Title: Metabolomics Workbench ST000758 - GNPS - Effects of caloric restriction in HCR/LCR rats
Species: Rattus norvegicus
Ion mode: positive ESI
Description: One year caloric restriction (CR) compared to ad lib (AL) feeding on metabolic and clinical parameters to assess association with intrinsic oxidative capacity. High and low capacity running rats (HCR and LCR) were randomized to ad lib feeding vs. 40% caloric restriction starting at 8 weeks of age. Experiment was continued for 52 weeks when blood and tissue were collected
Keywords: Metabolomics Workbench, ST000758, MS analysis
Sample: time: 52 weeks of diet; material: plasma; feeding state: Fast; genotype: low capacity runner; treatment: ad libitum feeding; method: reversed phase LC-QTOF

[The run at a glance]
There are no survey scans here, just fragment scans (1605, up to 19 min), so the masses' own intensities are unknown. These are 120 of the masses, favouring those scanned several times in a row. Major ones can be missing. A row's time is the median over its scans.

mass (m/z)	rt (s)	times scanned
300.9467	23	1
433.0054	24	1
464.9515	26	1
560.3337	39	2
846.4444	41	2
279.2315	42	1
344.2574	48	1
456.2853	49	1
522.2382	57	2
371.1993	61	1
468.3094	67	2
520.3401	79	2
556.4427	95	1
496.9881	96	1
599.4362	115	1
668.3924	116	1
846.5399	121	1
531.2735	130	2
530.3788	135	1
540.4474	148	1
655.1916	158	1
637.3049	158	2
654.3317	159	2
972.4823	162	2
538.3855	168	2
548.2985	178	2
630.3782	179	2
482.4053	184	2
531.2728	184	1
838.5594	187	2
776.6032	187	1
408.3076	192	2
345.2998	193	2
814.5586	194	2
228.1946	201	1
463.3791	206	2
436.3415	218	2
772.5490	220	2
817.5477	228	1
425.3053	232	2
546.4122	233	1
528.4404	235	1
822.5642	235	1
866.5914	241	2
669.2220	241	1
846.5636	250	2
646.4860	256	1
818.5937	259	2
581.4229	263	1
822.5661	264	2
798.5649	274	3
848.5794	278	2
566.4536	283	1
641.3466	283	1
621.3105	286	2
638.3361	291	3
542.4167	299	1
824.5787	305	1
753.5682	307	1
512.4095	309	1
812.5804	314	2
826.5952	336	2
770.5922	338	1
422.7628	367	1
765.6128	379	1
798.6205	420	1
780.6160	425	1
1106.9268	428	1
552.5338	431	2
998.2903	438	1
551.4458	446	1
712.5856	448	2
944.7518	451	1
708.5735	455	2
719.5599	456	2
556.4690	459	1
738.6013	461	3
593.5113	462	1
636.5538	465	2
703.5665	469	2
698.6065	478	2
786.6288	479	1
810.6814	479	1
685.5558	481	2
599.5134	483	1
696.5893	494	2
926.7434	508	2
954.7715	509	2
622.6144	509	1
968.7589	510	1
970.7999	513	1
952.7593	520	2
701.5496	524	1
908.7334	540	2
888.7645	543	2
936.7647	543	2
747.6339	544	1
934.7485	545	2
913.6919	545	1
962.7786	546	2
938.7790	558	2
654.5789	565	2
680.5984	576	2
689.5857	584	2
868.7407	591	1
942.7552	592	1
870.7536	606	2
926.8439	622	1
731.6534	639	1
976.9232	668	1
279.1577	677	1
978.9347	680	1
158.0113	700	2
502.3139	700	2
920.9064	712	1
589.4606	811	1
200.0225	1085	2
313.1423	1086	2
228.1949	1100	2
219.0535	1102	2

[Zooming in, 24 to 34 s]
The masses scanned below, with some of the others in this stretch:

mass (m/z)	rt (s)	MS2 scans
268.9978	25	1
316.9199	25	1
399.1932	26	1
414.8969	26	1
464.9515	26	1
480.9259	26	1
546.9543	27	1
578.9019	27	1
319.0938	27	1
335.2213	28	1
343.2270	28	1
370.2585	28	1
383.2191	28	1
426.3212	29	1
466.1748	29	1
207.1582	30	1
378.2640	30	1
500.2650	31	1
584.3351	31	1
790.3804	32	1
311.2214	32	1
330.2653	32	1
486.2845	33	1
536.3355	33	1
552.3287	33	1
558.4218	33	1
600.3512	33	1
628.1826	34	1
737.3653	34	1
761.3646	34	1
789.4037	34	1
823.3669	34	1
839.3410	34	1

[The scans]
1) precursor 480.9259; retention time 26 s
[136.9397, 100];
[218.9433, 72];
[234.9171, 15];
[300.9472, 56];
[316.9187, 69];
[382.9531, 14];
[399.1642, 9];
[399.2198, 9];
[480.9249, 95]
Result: Reads as inorganic or metal-containing ion. Confidence 0.80.

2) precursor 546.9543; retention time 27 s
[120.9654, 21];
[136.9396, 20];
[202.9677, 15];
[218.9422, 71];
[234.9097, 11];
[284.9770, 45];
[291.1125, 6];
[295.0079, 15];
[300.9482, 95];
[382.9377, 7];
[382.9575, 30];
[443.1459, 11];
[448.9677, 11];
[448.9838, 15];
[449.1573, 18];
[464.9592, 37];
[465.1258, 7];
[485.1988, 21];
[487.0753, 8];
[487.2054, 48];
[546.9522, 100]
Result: Reads as inorganic or metal-containing ion. This scan alone may not settle the call. Confidence 0.74.

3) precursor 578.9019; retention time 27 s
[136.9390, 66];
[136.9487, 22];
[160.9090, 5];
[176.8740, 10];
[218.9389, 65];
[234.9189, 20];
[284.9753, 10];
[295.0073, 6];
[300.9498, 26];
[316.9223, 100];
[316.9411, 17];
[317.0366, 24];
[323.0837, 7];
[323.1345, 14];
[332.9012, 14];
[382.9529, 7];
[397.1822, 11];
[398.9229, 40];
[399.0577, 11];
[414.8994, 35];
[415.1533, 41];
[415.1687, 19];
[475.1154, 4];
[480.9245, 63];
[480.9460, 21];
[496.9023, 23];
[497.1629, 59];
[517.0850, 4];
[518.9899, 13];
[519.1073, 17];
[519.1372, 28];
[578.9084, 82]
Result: Reads as inorganic or metal-containing ion. Confidence 0.80.

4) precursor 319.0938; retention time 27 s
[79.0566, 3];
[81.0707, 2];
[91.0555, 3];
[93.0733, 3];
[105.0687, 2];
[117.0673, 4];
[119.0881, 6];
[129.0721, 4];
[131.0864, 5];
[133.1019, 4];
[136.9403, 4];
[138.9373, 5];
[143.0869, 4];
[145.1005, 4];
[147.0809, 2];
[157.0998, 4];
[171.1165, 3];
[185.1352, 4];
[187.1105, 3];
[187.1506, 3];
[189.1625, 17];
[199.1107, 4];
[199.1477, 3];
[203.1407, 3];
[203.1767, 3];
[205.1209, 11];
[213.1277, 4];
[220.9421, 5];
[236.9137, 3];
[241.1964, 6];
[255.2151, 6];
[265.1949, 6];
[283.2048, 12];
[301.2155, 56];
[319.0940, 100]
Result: Low-mass fragments fit 133.1019 C10H13+, 131.0864 C10H11+, 91.0555 C7H7+.

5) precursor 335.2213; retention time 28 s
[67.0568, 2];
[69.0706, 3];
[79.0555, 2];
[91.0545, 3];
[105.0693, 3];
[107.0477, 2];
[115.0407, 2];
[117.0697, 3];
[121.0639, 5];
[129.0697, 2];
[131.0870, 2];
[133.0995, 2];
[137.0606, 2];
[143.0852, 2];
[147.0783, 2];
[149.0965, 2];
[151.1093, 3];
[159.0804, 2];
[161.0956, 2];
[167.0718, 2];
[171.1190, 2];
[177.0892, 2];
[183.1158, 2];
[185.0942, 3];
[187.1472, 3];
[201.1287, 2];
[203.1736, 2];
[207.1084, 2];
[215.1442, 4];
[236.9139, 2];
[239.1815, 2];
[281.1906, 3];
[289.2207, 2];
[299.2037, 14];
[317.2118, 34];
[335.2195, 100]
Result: The ion is C20H31O4+. Confidence 0.99.
Fragment ions: 69.0706 C5H9+ | 79.0555 C6H7+ | 91.0545 C7H7+ | 105.0693 C8H9+ | 117.0697 C9H9+ | 121.0639 C8H9O+ | 129.0697 C10H9+ | 137.0606 C8H9O2+ | 143.0852 C11H11+ | 149.0965 C10H13O+ | 159.0804 C11H11O+ | 161.0956 C11H13O+ | 183.1158 C14H15+ | 187.1472 C14H19+ | 201.1287 C14H17O+ | 215.1442 C15H19O+ | 281.1906 C20H25O+ (loss of 3 H2O) | 317.2118 C20H29O3+ (loss of H2O) | 335.2195 precursor

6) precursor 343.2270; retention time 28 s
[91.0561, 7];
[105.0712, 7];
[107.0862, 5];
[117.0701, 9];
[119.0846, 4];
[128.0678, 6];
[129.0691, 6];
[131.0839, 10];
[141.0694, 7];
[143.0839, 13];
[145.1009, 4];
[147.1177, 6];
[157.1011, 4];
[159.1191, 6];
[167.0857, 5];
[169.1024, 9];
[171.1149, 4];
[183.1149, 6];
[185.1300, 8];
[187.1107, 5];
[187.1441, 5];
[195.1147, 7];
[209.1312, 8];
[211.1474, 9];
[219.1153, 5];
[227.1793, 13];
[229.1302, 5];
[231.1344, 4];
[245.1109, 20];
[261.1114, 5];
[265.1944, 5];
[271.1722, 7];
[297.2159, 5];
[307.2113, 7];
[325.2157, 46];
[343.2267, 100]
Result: The ion is C22H31O3+. Confidence 0.99.
Fragment ions: 107.0862 C8H11+ | 117.0701 C9H9+ | 119.0846 C9H11+ | 129.0691 C10H9+ | 141.0694 C11H9+ | 145.1009 C11H13+ | 147.1177 C11H15+ | 157.1011 C12H13+ | 167.0857 C13H11+ | 169.1024 C13H13+ | 187.1107 C13H15O+ | 209.1312 C16H17+ | 211.1474 C16H19+ | 227.1793 C17H23+ | 265.1944 C20H25+ (loss of C2H6O3) | 325.2157 C22H29O2+ (loss of H2O) | 343.2267 precursor

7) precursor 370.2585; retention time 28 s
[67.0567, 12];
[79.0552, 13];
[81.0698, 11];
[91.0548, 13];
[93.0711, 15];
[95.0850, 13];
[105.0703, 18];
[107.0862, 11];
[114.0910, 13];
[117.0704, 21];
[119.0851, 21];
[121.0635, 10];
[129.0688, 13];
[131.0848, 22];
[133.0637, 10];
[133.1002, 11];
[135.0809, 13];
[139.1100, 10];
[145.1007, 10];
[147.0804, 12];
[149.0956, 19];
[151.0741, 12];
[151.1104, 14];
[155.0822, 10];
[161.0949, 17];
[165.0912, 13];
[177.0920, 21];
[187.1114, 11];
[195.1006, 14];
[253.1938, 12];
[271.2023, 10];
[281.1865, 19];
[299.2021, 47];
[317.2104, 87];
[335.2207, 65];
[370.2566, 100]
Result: Likely formula C20H32O5 ([M+NH4]+, ion C20H36NO5+). Confidence 0.94.
Fragment ions: 79.0552 C6H7+ | 81.0698 C6H9+ | 91.0548 C7H7+ | 93.0711 C7H9+ | 95.0850 C7H11+ | 105.0703 C8H9+ | 107.0862 C8H11+ | 117.0704 C9H9+ | 119.0851 C9H11+ | 131.0848 C10H11+ | 133.1002 C10H13+ | 135.0809 C9H11O+ | 145.1007 C11H13+ | 147.0804 C10H11O+ | 149.0956 C10H13O+ | 165.0912 C10H13O2+ | 177.0920 C11H13O2+ | 187.1114 C13H15O+ | 195.1006 C11H15O3+ | 253.1938 C19H25+ | 299.2021 C20H27O2+ | 317.2104 C20H29O3+ (loss of 2 H2O + NH3) | 335.2207 C20H31O4+ (loss of H2O + NH3) | 370.2566 precursor
Chance of each structure for C20H32O5 [M+NH4]+: Thromboxane A2, CCCCCC(O)C=CC1OC2CC(O2)C1CC=CCCCC(=O)O 0.47 | levuglandin E2, CCCCCC(O)C=CC(C=O)C(CC=CCCCC(=O)O)C(C)=O 0.06 | CCCCCC=CCC(O)C=CC1C(=O)CC(O)C1CCCC(=O)O 0.05 | none of these 0.42

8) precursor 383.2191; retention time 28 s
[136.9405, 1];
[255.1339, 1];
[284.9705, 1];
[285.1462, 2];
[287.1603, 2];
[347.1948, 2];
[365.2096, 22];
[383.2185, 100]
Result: Ion formula probably C22H32NaO4+. Confidence 0.56.
Fragment ions: 285.1462 C16H22NaO3+ (loss of C6H10O) | 287.1603 C16H24NaO3+ (loss of C6H8O) | 365.2096 C22H30NaO3+ (loss of H2O) | 383.2185 precursor

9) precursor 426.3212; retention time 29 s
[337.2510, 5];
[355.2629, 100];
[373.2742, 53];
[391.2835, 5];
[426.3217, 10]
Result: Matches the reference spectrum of cholic acid. Formula C24H40O5, ion [M+NH4]+, structure CC(CCC(=O)O)C1CCC2C3C(O)CC4CC(O)CCC4(C)C3CC(O)C12C. (Steroids and steroid derivatives).
Fragment ions: 337.2510 C24H33O+ | 355.2629 C24H35O2+ | 373.2742 C24H37O3+ (loss of 2 H2O + NH3) | 391.2835 C24H39O4+ (loss of H2O + NH3) | 426.3217 precursor

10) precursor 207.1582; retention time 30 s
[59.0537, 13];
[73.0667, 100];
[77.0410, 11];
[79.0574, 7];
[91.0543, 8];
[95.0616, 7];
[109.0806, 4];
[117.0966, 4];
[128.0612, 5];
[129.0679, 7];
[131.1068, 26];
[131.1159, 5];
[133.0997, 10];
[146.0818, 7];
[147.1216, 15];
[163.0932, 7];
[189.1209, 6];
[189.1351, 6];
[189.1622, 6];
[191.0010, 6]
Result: Unknown.

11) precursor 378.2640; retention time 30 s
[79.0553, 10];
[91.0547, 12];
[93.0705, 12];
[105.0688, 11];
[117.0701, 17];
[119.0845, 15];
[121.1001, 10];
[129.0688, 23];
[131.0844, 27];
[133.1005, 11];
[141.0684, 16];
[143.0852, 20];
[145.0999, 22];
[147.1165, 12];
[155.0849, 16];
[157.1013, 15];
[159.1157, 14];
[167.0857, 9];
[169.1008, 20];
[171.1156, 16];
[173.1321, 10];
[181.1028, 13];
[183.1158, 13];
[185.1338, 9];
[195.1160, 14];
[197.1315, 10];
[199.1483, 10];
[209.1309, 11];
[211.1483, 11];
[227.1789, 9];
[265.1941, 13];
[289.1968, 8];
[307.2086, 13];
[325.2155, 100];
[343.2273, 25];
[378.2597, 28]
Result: Formula C22H32O4, ion [M+NH4]+. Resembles Iloprost (CC#CCC(C)C(O)C=CC1C(O)CC2CC(=CCCCC(=O)O)CC21) but not peak for peak; possibly an isomer. Belongs to Fatty Acyls.
Fragment ions: 79.0553 C6H7+ | 91.0547 C7H7+ | 93.0705 C7H9+ | 117.0701 C9H9+ | 119.0845 C9H11+ | 121.1001 C9H13+ | 129.0688 C10H9+ | 133.1005 C10H13+ | 143.0852 C11H11+ | 147.1165 C11H15+ | 155.0849 C12H11+ | 157.1013 C12H13+ | 169.1008 C13H13+ | 183.1158 C14H15+ | 185.1338 C14H17+ | 195.1160 C15H15+ | 197.1315 C15H17+ | 289.1968 C22H25+ | 325.2155 C22H29O2+ (loss of 2 H2O + NH3) | 343.2273 C22H31O3+ (loss of H2O + NH3)

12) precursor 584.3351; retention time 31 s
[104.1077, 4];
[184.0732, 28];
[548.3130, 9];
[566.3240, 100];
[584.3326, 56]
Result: A weak lead: LPC 22:6;O, C30H50NO8P, [M+H]+. Confidence 0.80.
Fragment ions: 104.1077 C5H14NO+ | 184.0732 C5H15NO4P+ | 548.3130 C30H47NO6P+ (loss of 2 H2O) | 566.3240 C30H49NO7P+ (loss of H2O) | 584.3326 precursor

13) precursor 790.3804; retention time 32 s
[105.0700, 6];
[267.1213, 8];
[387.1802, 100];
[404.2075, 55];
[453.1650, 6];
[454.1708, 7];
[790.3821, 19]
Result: Likely formula C22H26O6 ([2M+NH4]+, ion C44H56NO12+). This ion alone may not settle the call. Confidence 0.81.
Fragment ions: 105.0700 C8H9+ | 267.1213 C14H19O5+ | 387.1802 C22H27O6+ | 404.2075 C22H30NO6+ | 454.1708 C21H28NO10+ | 790.3821 precursor

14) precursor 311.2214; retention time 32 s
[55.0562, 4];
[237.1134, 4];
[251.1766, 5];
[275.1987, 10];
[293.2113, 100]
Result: Likely formula C18H30O4 ([M+H]+, ion C18H31O4+). Confidence 0.91.
Fragment ions: 293.2113 C18H29O3+ (loss of H2O)

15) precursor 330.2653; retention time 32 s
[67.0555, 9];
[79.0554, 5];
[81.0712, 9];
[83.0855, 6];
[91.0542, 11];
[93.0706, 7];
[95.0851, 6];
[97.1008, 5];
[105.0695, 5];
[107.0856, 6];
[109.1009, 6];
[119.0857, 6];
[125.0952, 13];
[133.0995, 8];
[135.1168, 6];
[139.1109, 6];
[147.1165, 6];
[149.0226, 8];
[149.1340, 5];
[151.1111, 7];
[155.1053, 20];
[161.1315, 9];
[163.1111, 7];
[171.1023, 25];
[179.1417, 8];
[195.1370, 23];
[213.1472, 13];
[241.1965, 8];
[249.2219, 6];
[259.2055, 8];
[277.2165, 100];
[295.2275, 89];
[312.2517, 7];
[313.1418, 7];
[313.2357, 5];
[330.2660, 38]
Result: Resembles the [M+NH4]+ spectrum of FA 18:1;O3 (m/z 348.2744); the precursor differs by -H2O. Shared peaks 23, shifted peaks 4. Ion formula C18H36NO4+. The scaffold is a hypothesis.
Fragment ions: 91.0542 C7H7+ | 95.0851 C7H11+ | 105.0695 C8H9+ | 107.0856 C8H11+ | 109.1009 C8H13+ | 119.0857 C9H11+ | 125.0952 C8H13O+ | 135.1168 C10H15+ | 147.1165 C11H15+ | 151.1111 C10H15O+ | 161.1315 C12H17+ | 163.1111 C11H15O+ | 171.1023 C9H15O3+ | 213.1472 C12H21O3+ | 241.1965 C18H25+ | 249.2219 C17H29O+ | 259.2055 C18H27O+ | 277.2165 C18H29O2+ (loss of 2 H2O + NH3) | 295.2275 C18H31O3+ (loss of H2O + NH3) | 313.2357 C18H33O4+ (loss of NH3) | 330.2660 precursor

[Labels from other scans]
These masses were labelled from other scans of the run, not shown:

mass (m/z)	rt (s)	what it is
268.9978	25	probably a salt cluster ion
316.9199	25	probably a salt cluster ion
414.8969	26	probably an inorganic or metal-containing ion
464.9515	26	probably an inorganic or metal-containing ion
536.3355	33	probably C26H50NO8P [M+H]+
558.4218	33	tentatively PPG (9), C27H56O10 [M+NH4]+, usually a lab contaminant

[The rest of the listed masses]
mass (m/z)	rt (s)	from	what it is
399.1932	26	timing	probably [M+K]+ of the molecule that gives 378.2640 (tentatively Iloprost or an isomer)
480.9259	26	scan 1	probably an inorganic or metal-containing ion
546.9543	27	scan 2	probably an inorganic or metal-containing ion
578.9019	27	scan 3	probably an inorganic or metal-containing ion
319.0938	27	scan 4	unlabelled
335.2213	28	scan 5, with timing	probably [M+H-H2O]+ of the molecule that gives 370.2585 (C20H32O5)
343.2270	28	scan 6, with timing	probably [M+H-H2O]+ of the molecule that gives 378.2640 (tentatively Iloprost or an isomer)
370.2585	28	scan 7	probably C20H32O5 [M+NH4]+
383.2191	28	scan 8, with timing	probably [M+Na]+ of the molecule that gives 378.2640 (tentatively Iloprost or an isomer)
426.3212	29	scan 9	putatively cholic acid, C24H40O5 [M+NH4]+
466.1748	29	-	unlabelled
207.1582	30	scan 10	unlabelled
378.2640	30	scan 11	tentatively Iloprost or an isomer, C22H32O4 [M+NH4]+
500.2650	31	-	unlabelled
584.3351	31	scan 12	tentatively LPC 22:6;O, C30H50NO8P [M+H]+
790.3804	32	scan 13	probably C22H26O6 [2M+NH4]+
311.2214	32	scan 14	probably C18H30O4 [M+H]+
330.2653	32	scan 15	C18H36NO4+
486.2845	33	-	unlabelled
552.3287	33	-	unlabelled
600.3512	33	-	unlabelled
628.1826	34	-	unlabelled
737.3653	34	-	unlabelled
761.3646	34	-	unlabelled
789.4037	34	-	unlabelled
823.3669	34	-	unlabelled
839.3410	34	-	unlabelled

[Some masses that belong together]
- At 28 s, 2 masses probably come from one molecule, C20H32O5: 370.2585 [M+NH4]+ and 335.2213 [M+H-H2O]+.
- At 30 s, 4 masses probably come from one molecule, tentatively Iloprost or an isomer (C22H32O4): 378.2640 [M+NH4]+, 383.2191 [M+Na]+, 399.1932 [M+K]+ and 343.2270 [M+H-H2O]+.